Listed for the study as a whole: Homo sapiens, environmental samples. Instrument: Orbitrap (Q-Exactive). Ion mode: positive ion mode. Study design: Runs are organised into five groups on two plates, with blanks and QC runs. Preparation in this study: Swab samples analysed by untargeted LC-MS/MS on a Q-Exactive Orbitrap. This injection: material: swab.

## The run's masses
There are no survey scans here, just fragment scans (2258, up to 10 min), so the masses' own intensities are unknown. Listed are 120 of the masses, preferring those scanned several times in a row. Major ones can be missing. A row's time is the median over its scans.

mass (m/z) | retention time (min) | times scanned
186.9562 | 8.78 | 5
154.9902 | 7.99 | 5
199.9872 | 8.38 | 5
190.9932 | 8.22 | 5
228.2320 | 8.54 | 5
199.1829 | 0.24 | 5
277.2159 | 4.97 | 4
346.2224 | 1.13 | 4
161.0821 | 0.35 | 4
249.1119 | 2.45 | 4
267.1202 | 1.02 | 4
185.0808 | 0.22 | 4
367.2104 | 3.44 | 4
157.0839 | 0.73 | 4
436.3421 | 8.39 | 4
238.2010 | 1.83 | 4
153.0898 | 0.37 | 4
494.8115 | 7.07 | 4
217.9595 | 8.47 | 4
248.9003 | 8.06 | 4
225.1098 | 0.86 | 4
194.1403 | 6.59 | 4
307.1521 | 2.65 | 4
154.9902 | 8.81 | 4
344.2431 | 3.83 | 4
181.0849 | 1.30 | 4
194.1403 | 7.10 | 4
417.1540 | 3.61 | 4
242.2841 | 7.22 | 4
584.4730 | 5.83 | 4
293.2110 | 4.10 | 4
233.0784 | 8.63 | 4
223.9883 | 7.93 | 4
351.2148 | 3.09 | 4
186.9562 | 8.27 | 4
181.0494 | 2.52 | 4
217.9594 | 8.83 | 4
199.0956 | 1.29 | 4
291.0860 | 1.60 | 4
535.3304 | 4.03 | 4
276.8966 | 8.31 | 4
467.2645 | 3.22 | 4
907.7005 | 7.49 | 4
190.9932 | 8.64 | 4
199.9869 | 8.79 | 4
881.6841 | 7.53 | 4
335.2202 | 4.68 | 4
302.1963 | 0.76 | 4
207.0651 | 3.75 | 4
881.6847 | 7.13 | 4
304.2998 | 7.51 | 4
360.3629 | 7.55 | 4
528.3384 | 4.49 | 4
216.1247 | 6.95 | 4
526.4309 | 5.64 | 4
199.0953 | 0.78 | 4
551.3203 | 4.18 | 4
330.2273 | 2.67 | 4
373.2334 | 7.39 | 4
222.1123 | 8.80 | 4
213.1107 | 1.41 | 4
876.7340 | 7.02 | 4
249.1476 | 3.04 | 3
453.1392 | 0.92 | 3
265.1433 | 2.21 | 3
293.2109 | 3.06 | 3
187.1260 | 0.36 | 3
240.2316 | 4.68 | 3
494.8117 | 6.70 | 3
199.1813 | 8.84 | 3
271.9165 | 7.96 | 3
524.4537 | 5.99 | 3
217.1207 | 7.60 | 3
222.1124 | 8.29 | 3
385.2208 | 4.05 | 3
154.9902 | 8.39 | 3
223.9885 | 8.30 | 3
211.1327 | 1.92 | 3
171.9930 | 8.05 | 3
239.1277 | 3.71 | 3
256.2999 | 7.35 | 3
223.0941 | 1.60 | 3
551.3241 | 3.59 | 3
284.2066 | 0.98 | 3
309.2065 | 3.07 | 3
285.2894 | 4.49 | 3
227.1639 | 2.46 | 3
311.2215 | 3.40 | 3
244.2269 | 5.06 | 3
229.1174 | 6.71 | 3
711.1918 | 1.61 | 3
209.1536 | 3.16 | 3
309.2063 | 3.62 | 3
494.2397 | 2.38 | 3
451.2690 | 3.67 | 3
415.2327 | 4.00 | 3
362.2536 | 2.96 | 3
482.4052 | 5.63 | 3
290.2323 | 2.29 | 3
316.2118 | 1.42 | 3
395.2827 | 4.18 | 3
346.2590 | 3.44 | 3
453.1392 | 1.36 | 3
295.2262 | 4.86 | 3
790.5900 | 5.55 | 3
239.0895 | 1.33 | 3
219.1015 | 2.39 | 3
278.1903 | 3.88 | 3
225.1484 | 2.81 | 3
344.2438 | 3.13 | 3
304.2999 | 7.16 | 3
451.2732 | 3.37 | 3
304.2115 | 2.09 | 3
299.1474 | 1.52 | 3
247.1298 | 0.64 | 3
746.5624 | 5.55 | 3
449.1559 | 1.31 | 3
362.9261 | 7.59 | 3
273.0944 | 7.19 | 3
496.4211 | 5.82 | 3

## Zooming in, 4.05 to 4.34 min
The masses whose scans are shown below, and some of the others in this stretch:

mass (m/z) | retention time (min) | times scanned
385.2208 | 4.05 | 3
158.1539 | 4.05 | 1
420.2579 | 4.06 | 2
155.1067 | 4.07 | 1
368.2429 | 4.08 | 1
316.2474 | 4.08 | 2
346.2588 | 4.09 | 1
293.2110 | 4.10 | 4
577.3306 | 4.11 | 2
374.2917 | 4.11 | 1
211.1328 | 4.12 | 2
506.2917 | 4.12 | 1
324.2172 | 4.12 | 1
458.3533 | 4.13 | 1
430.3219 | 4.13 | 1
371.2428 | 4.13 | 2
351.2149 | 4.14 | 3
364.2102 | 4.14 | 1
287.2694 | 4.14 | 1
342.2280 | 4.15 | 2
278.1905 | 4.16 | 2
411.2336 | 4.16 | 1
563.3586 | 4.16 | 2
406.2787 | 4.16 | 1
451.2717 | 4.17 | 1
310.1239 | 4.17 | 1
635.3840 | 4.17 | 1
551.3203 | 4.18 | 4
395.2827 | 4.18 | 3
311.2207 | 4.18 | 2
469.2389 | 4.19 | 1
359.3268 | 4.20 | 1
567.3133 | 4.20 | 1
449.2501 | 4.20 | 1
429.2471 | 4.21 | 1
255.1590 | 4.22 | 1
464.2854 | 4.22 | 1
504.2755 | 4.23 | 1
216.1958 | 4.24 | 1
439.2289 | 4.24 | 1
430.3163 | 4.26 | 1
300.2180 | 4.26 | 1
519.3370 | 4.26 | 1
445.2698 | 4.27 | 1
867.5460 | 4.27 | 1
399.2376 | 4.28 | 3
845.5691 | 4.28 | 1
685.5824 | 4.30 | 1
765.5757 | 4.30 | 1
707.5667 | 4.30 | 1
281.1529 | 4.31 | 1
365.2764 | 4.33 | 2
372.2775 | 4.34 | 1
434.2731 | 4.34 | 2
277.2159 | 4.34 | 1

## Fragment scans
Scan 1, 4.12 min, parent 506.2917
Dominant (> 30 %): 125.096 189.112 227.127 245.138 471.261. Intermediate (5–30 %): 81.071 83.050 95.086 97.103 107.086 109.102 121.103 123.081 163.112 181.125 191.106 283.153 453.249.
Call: By mass alone: 163.112 C11H15O+, 109.102 C8H13+, 107.086 C8H11+, 95.086 C7H11+, 83.050 C5H7O+, 81.071 C6H9+.

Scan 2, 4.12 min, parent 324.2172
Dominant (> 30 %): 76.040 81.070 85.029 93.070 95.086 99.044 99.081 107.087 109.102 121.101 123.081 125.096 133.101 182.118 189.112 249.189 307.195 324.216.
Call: By mass alone: 133.101 C10H13+, 121.101 C9H13+, 109.102 C8H13+, 99.081 C6H11O+, 99.044 C5H7O2+, 95.086 C7H11+, 93.070 C7H9+, 85.029 C4H5O2+, 81.070 C6H9+.

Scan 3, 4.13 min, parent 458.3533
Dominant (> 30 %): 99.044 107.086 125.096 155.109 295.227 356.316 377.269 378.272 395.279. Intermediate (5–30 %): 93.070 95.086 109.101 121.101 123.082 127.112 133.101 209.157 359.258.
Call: By mass alone: 133.101 C10H13+, 127.112 C8H15O+, 121.101 C9H13+, 109.101 C8H13+, 107.086 C8H11+, 99.044 C5H7O2+, 95.086 C7H11+, 93.070 C7H9+.

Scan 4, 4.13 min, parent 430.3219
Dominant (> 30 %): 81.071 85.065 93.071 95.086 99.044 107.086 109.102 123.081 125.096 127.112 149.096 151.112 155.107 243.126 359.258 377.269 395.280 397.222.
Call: By mass alone: 155.107 C9H15O2+, 151.112 C10H15O+, 149.096 C10H13O+, 127.112 C8H15O+, 109.102 C8H13+, 107.086 C8H11+, 99.044 C5H7O2+, 95.086 C7H11+, 85.065 C5H9O+, 81.071 C6H9+.

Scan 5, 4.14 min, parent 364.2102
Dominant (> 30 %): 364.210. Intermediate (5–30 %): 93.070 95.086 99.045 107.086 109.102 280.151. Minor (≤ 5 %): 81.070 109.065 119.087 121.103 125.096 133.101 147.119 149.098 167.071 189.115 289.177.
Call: Tentative composition C18H31NNaO5+. Another ion of the same compound would help confirm this.

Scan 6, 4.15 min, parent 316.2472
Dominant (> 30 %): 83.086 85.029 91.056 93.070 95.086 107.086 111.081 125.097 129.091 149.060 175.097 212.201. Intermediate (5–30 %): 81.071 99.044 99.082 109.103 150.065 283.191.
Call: Tentative composition C17H34NO4+. Confidence 0.59.
Peak formulas, by exact mass: m/z 212.201 C13H26NO+ | m/z 175.097 C8H15O4+ | m/z 149.060 C9H9O2+ | m/z 129.091 C7H13O2+ | m/z 111.081 C7H11O+ | m/z 107.086 C8H11+ | m/z 99.044 C5H7O2+ | m/z 95.086 C7H11+ | m/z 93.070 C7H9+ | m/z 85.029 C4H5O2+ | m/z 83.086 C6H11+

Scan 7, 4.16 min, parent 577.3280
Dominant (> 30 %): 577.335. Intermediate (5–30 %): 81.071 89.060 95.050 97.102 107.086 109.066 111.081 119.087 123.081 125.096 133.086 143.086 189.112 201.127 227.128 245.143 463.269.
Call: By mass alone: 143.086 C11H11+, 133.086 C6H13O3+, 111.081 C7H11O+, 107.086 C8H11+, 97.102 C7H13+, 95.050 C6H7O+, 89.060 C4H9O2+, 81.071 C6H9+.

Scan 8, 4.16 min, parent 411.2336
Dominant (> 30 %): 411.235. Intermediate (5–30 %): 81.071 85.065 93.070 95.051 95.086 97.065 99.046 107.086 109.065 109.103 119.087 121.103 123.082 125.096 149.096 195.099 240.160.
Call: By mass alone: 149.096 C10H13O+, 109.065 C7H9O+, 107.086 C8H11+, 97.065 C6H9O+, 95.086 C7H11+, 93.070 C7H9+, 85.065 C5H9O+, 81.071 C6H9+.

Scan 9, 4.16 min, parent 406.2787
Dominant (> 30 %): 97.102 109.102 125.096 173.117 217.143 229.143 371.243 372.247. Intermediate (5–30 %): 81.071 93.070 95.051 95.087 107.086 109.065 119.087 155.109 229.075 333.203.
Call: Candidate ion formulas, none certain: C20H40NO7+, score 0.15. Precursor loses H2O + NH3 to 371.243. By mass alone: 173.117 C9H17O3+, 109.102 C8H13+, 109.065 C7H9O+, 107.086 C8H11+, 97.102 C7H13+, 93.070 C7H9+.

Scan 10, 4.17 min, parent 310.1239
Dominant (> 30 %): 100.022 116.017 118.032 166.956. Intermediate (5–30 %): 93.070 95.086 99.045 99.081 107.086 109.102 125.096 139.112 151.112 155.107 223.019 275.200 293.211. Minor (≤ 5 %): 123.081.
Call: By mass alone: 155.107 C9H15O2+, 151.112 C10H15O+, 139.112 C9H15O+, 109.102 C8H13+, 107.086 C8H11+, 99.081 C6H11O+, 99.045 C5H7O2+, 95.086 C7H11+, 93.070 C7H9+.

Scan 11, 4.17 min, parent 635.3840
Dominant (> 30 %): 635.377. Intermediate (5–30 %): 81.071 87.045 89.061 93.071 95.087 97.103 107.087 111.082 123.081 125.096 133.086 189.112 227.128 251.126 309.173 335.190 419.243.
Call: By mass alone: 133.086 C6H13O3+.

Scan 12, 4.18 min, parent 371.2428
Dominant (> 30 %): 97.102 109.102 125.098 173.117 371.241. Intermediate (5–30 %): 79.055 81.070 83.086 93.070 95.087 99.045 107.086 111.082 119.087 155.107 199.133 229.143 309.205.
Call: Tentative composition C20H35O6+. A better scan would help confirm this. Confidence 0.80.
Peak formulas, by exact mass: m/z 371.241 C20H35O6+ (precursor) | m/z 309.205 C18H29O4+ | m/z 229.143 C12H21O4+ | m/z 199.133 C11H19O3+ | m/z 173.117 C9H17O3+ | m/z 155.107 C9H15O2+ | m/z 109.102 C8H13+ | m/z 107.086 C8H11+ | m/z 99.045 C5H7O2+ | m/z 97.102 C7H13+ | m/z 93.070 C7H9+ | m/z 83.086 C6H11+ | m/z 81.070 C6H9+ | m/z 79.055 C6H7+

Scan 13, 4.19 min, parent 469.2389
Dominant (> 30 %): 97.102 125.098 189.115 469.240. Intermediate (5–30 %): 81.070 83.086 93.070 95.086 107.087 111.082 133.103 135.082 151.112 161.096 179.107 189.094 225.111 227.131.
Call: Tentative composition C22H38NaO9+. A better scan would help confirm this.

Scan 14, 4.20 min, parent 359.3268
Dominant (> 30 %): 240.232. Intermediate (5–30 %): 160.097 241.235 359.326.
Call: Likely CCCCCCCCCCCC(=O)NCCC[N+](C)(C)CC(O)CO or a close isomer (C20H43N2O3, [M]+). Confidence 0.74. Class: Fatty Acyls.
Peak formulas, by exact mass: m/z 359.326 C20H43N2O3+ (precursor) | m/z 240.232 C15H30NO+ | m/z 160.097 C7H14NO3+

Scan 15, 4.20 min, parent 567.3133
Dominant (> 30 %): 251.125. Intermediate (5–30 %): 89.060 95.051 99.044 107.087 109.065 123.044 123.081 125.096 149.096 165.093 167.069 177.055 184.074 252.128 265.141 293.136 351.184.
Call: Tentative composition C28H48NaO10+. Another ion of the same compound would help confirm this. Confidence 0.58.
Peak formulas, by exact mass: m/z 293.136 C14H22NaO5+ | m/z 265.141 C13H22NaO4+ | m/z 251.125 C12H20NaO4+ | m/z 177.055 C10H9O3+ | m/z 149.096 C10H13O+ | m/z 123.044 C7H7O2+ | m/z 109.065 C7H9O+ | m/z 99.044 C5H7O2+ | m/z 89.060 C4H9O2+

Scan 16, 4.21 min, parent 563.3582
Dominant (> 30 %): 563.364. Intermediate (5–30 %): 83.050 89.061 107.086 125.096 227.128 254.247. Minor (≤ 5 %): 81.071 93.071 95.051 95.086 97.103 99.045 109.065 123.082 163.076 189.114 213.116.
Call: By mass alone: 109.065 C7H9O+, 107.086 C8H11+, 99.045 C5H7O2+, 95.086 C7H11+, 83.050 C5H7O+.

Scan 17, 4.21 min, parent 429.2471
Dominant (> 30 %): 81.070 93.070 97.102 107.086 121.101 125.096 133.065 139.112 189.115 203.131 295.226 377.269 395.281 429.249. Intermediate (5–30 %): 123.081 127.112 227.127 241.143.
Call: The ion is C22H37O8+. A better scan would help confirm this. Confidence 0.95.
Peak formulas, by exact mass: m/z 429.249 C22H37O8+ (precursor) | m/z 295.226 C18H31O3+ | m/z 241.143 C13H21O4+ | m/z 227.127 C12H19O4+ | m/z 139.112 C9H15O+ | m/z 133.065 C9H9O+ | m/z 127.112 C8H15O+ | m/z 121.101 C9H13+ | m/z 107.086 C8H11+ | m/z 97.102 C7H13+ | m/z 93.070 C7H9+ | m/z 81.070 C6H9+

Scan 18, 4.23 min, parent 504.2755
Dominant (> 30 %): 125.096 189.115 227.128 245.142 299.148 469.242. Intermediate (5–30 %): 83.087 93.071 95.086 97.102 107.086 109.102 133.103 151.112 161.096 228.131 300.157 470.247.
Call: By mass alone: 151.112 C10H15O+, 109.102 C8H13+, 107.086 C8H11+, 97.102 C7H13+, 95.086 C7H11+.

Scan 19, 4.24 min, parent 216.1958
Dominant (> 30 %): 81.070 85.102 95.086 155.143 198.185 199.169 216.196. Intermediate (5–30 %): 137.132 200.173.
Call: [M+H]+ of C12H25NO2; a weak lead is NAE 10:0, CCCCCCCCCC(=O)NCCO or something close to it. Confidence 0.50. Class: Organonitrogen compounds.
Peak formulas, by exact mass: m/z 216.196 C12H26NO2+ (precursor) | m/z 199.169 C12H23O2+ | m/z 198.185 C12H24NO+ | m/z 155.143 C10H19O+ | m/z 137.132 C10H17+ | m/z 95.086 C7H11+ | m/z 85.102 C6H13+ | m/z 81.070 C6H9+
Structure candidates for C12H25NO2 [M+H]+, most likely first: 0.39 NAE 10:0, CCCCCCCCCC(=O)NCCO | 0.07 2-aminoethyl decanoate, CCCCCCCCCC(=O)OCCN | 0.54 none of these

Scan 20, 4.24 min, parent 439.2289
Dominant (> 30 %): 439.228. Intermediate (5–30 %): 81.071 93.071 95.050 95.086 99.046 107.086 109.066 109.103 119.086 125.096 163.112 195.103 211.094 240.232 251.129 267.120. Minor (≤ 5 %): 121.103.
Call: The ion is C21H36NaO8+. A better scan would help confirm this.

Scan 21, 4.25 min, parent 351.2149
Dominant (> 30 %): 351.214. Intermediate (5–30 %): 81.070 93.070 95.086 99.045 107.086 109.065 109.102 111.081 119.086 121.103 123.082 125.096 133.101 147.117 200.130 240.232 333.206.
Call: Precursor loses H2O to 333.206. By mass alone: 147.117 C11H15+, 133.101 C10H13+, 119.086 C9H11+, 111.081 C7H11O+, 109.102 C8H13+, 109.065 C7H9O+, 107.086 C8H11+, 99.045 C5H7O2+, 95.086 C7H11+, 93.070 C7H9+, 81.070 C6H9+.

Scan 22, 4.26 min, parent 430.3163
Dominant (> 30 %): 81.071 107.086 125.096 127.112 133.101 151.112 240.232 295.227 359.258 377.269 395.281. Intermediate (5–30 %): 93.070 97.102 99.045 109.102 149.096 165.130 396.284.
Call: The ion is C23H44NO6+. Confidence 0.97.
Peak formulas, by exact mass: m/z 377.269 C23H37O4+ | m/z 359.258 C23H35O3+ | m/z 295.227 C18H31O3+ | m/z 240.232 C15H30NO+ | m/z 151.112 C10H15O+ | m/z 149.096 C10H13O+ | m/z 133.101 C10H13+ | m/z 127.112 C8H15O+ | m/z 109.102 C8H13+ | m/z 107.086 C8H11+ | m/z 99.045 C5H7O2+ | m/z 97.102 C7H13+ | m/z 93.070 C7H9+ | m/z 81.071 C6H9+

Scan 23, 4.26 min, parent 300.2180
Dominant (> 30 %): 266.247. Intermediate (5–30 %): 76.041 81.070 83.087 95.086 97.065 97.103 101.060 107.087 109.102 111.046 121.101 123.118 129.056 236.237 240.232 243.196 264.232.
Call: The ion is C16H30NO4+. A better scan would help confirm this.

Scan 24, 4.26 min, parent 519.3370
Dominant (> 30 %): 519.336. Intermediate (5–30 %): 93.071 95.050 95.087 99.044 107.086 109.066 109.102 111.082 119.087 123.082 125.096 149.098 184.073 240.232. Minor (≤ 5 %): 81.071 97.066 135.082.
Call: By mass alone: 107.086 C8H11+, 99.044 C5H7O2+.

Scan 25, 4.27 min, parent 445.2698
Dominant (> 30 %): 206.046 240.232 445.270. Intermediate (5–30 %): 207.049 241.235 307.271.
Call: Likely CCCCCCCCCCCC(=O)NCCC[N+](C)(C)CC(O)CS(=O)(=O)[O-] or a close isomer (C20H42N2O5S, [M+Na]+). Confidence 0.77. Class: Fatty Acyls.
Peak formulas, by exact mass: m/z 445.270 C20H42N2NaO5S+ (precursor) | m/z 307.271 C17H36N2NaO+ | m/z 240.232 C15H30NO+

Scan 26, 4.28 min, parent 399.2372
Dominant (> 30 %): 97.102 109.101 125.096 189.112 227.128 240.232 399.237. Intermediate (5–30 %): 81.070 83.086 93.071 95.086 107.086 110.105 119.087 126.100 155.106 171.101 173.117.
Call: C21H35O7+; most likely C21H34O7 as [M+H]+. No structure assigned. Confidence 0.72.
Peak formulas, by exact mass: m/z 399.237 C21H35O7+ (precursor) | m/z 227.128 C12H19O4+ | m/z 189.112 C9H17O4+ | m/z 173.117 C9H17O3+ | m/z 171.101 C9H15O3+ | m/z 155.106 C9H15O2+ | m/z 109.101 C8H13+ | m/z 107.086 C8H11+ | m/z 97.102 C7H13+ | m/z 95.086 C7H11+ | m/z 83.086 C6H11+ | m/z 81.070 C6H9+

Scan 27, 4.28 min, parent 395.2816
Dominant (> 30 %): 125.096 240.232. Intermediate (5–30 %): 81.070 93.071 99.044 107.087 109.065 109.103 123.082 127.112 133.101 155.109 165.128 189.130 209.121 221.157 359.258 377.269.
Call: By mass alone: 165.128 C11H17O+, 133.101 C10H13+, 127.112 C8H15O+, 109.065 C7H9O+, 99.044 C5H7O2+, 81.070 C6H9+.

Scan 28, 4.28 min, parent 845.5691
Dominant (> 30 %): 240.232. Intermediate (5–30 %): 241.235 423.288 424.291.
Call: Comes out with scan 25, and the two masses fit one molecule, C20H42N2O5S, as [M+Na]+ there and [2M+H]+ here. That would make the ion C40H85N4O10S2+.
Peak formulas, by exact mass: m/z 240.232 C15H30NO+

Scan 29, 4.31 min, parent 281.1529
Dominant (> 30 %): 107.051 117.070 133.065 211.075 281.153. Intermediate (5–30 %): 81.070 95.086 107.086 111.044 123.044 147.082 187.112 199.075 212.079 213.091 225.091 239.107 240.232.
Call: C19H21O2+; most likely C19H20O2 as [M+H]+. No structure assigned. Confidence 0.84.
Peak formulas, by exact mass: m/z 281.153 C19H21O2+ (precursor) | m/z 239.107 C16H15O2+ | m/z 225.091 C15H13O2+ | m/z 213.091 C14H13O2+ | m/z 211.075 C14H11O2+ | m/z 199.075 C13H11O2+ | m/z 187.112 C13H15O+ | m/z 133.065 C9H9O+ | m/z 123.044 C7H7O2+ | m/z 117.070 C9H9+ | m/z 111.044 C6H7O2+ | m/z 107.086 C8H11+ | m/z 95.086 C7H11+ | m/z 81.070 C6H9+
Structure candidates for C19H20O2 [M+H]+, most likely first: 0.46 Oc1ccc2cc1Oc1ccc(cc1)CCCC=CCC2 | 0.54 none of these

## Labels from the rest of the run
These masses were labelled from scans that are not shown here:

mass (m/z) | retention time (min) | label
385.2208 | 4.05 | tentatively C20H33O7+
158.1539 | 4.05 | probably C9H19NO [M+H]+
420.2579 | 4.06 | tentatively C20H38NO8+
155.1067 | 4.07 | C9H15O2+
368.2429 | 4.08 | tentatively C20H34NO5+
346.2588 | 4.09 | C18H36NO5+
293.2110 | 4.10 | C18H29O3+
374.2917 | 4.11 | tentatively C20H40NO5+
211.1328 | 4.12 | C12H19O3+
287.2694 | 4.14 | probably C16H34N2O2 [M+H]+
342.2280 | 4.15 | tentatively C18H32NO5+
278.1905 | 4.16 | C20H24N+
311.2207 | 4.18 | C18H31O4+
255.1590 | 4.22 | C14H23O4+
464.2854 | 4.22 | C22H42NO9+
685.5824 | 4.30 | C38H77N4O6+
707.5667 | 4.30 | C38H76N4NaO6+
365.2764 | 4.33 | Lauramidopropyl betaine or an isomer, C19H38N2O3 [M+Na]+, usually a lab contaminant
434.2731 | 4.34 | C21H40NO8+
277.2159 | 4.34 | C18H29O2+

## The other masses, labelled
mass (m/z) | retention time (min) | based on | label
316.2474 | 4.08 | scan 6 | tentatively C17H34NO4+
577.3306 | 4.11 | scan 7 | unassigned
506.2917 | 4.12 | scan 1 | unassigned
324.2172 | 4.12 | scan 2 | unassigned
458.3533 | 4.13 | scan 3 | unassigned
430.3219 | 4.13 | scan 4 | unassigned
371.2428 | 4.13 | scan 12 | tentatively C20H35O6+
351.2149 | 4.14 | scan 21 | unassigned
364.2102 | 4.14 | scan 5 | tentatively C18H31NNaO5+
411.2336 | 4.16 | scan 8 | unassigned
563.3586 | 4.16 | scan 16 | unassigned
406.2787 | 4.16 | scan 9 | unassigned
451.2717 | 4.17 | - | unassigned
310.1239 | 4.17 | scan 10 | unassigned
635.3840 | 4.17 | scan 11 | unassigned
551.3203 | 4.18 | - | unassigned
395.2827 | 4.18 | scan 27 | unassigned
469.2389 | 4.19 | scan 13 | tentatively C22H38NaO9+
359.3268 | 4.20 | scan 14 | likely CCCCCCCCCCCC(=O)NCCC[N+](C)(C)CC(O)CO or an isomer, C20H43N2O3 [M]+, usually a lab contaminant
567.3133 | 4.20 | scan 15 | tentatively C28H48NaO10+
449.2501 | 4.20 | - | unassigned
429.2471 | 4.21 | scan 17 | probably C22H37O8+
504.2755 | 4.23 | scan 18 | unassigned
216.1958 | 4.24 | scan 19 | tentatively NAE 10:0 or an isomer, C12H25NO2 [M+H]+
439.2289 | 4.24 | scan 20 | probably C21H36NaO8+
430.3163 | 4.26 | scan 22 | C23H44NO6+
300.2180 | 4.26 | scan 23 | probably C16H30NO4+
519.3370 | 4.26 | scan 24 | unassigned
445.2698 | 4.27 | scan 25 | likely CCCCCCCCCCCC(=O)NCCC[N+](C)(C)CC(O)CS(=O)(=O)[O-] or an isomer, C20H42N2O5S [M+Na]+, usually a lab contaminant
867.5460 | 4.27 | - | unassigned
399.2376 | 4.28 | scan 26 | probably C21H34O7 [M+H]+
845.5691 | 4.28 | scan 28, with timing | probably [2M+H]+ of the molecule that gives 445.2698 (C20H42N2O5S), usually a lab contaminant
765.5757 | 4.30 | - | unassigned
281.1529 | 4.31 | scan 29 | probably C19H20O2 [M+H]+
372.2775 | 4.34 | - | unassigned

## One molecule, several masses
- At 4.27 min, 2 masses probably come from one molecule, likely CCCCCCCCCCCC(=O)NCCC[N+](C)(C)CC(O)CS(=O)(=O)[O-] or an isomer (C20H42N2O5S), usually a lab contaminant: 445.2698 [M+Na]+ and 845.5691 [2M+H]+.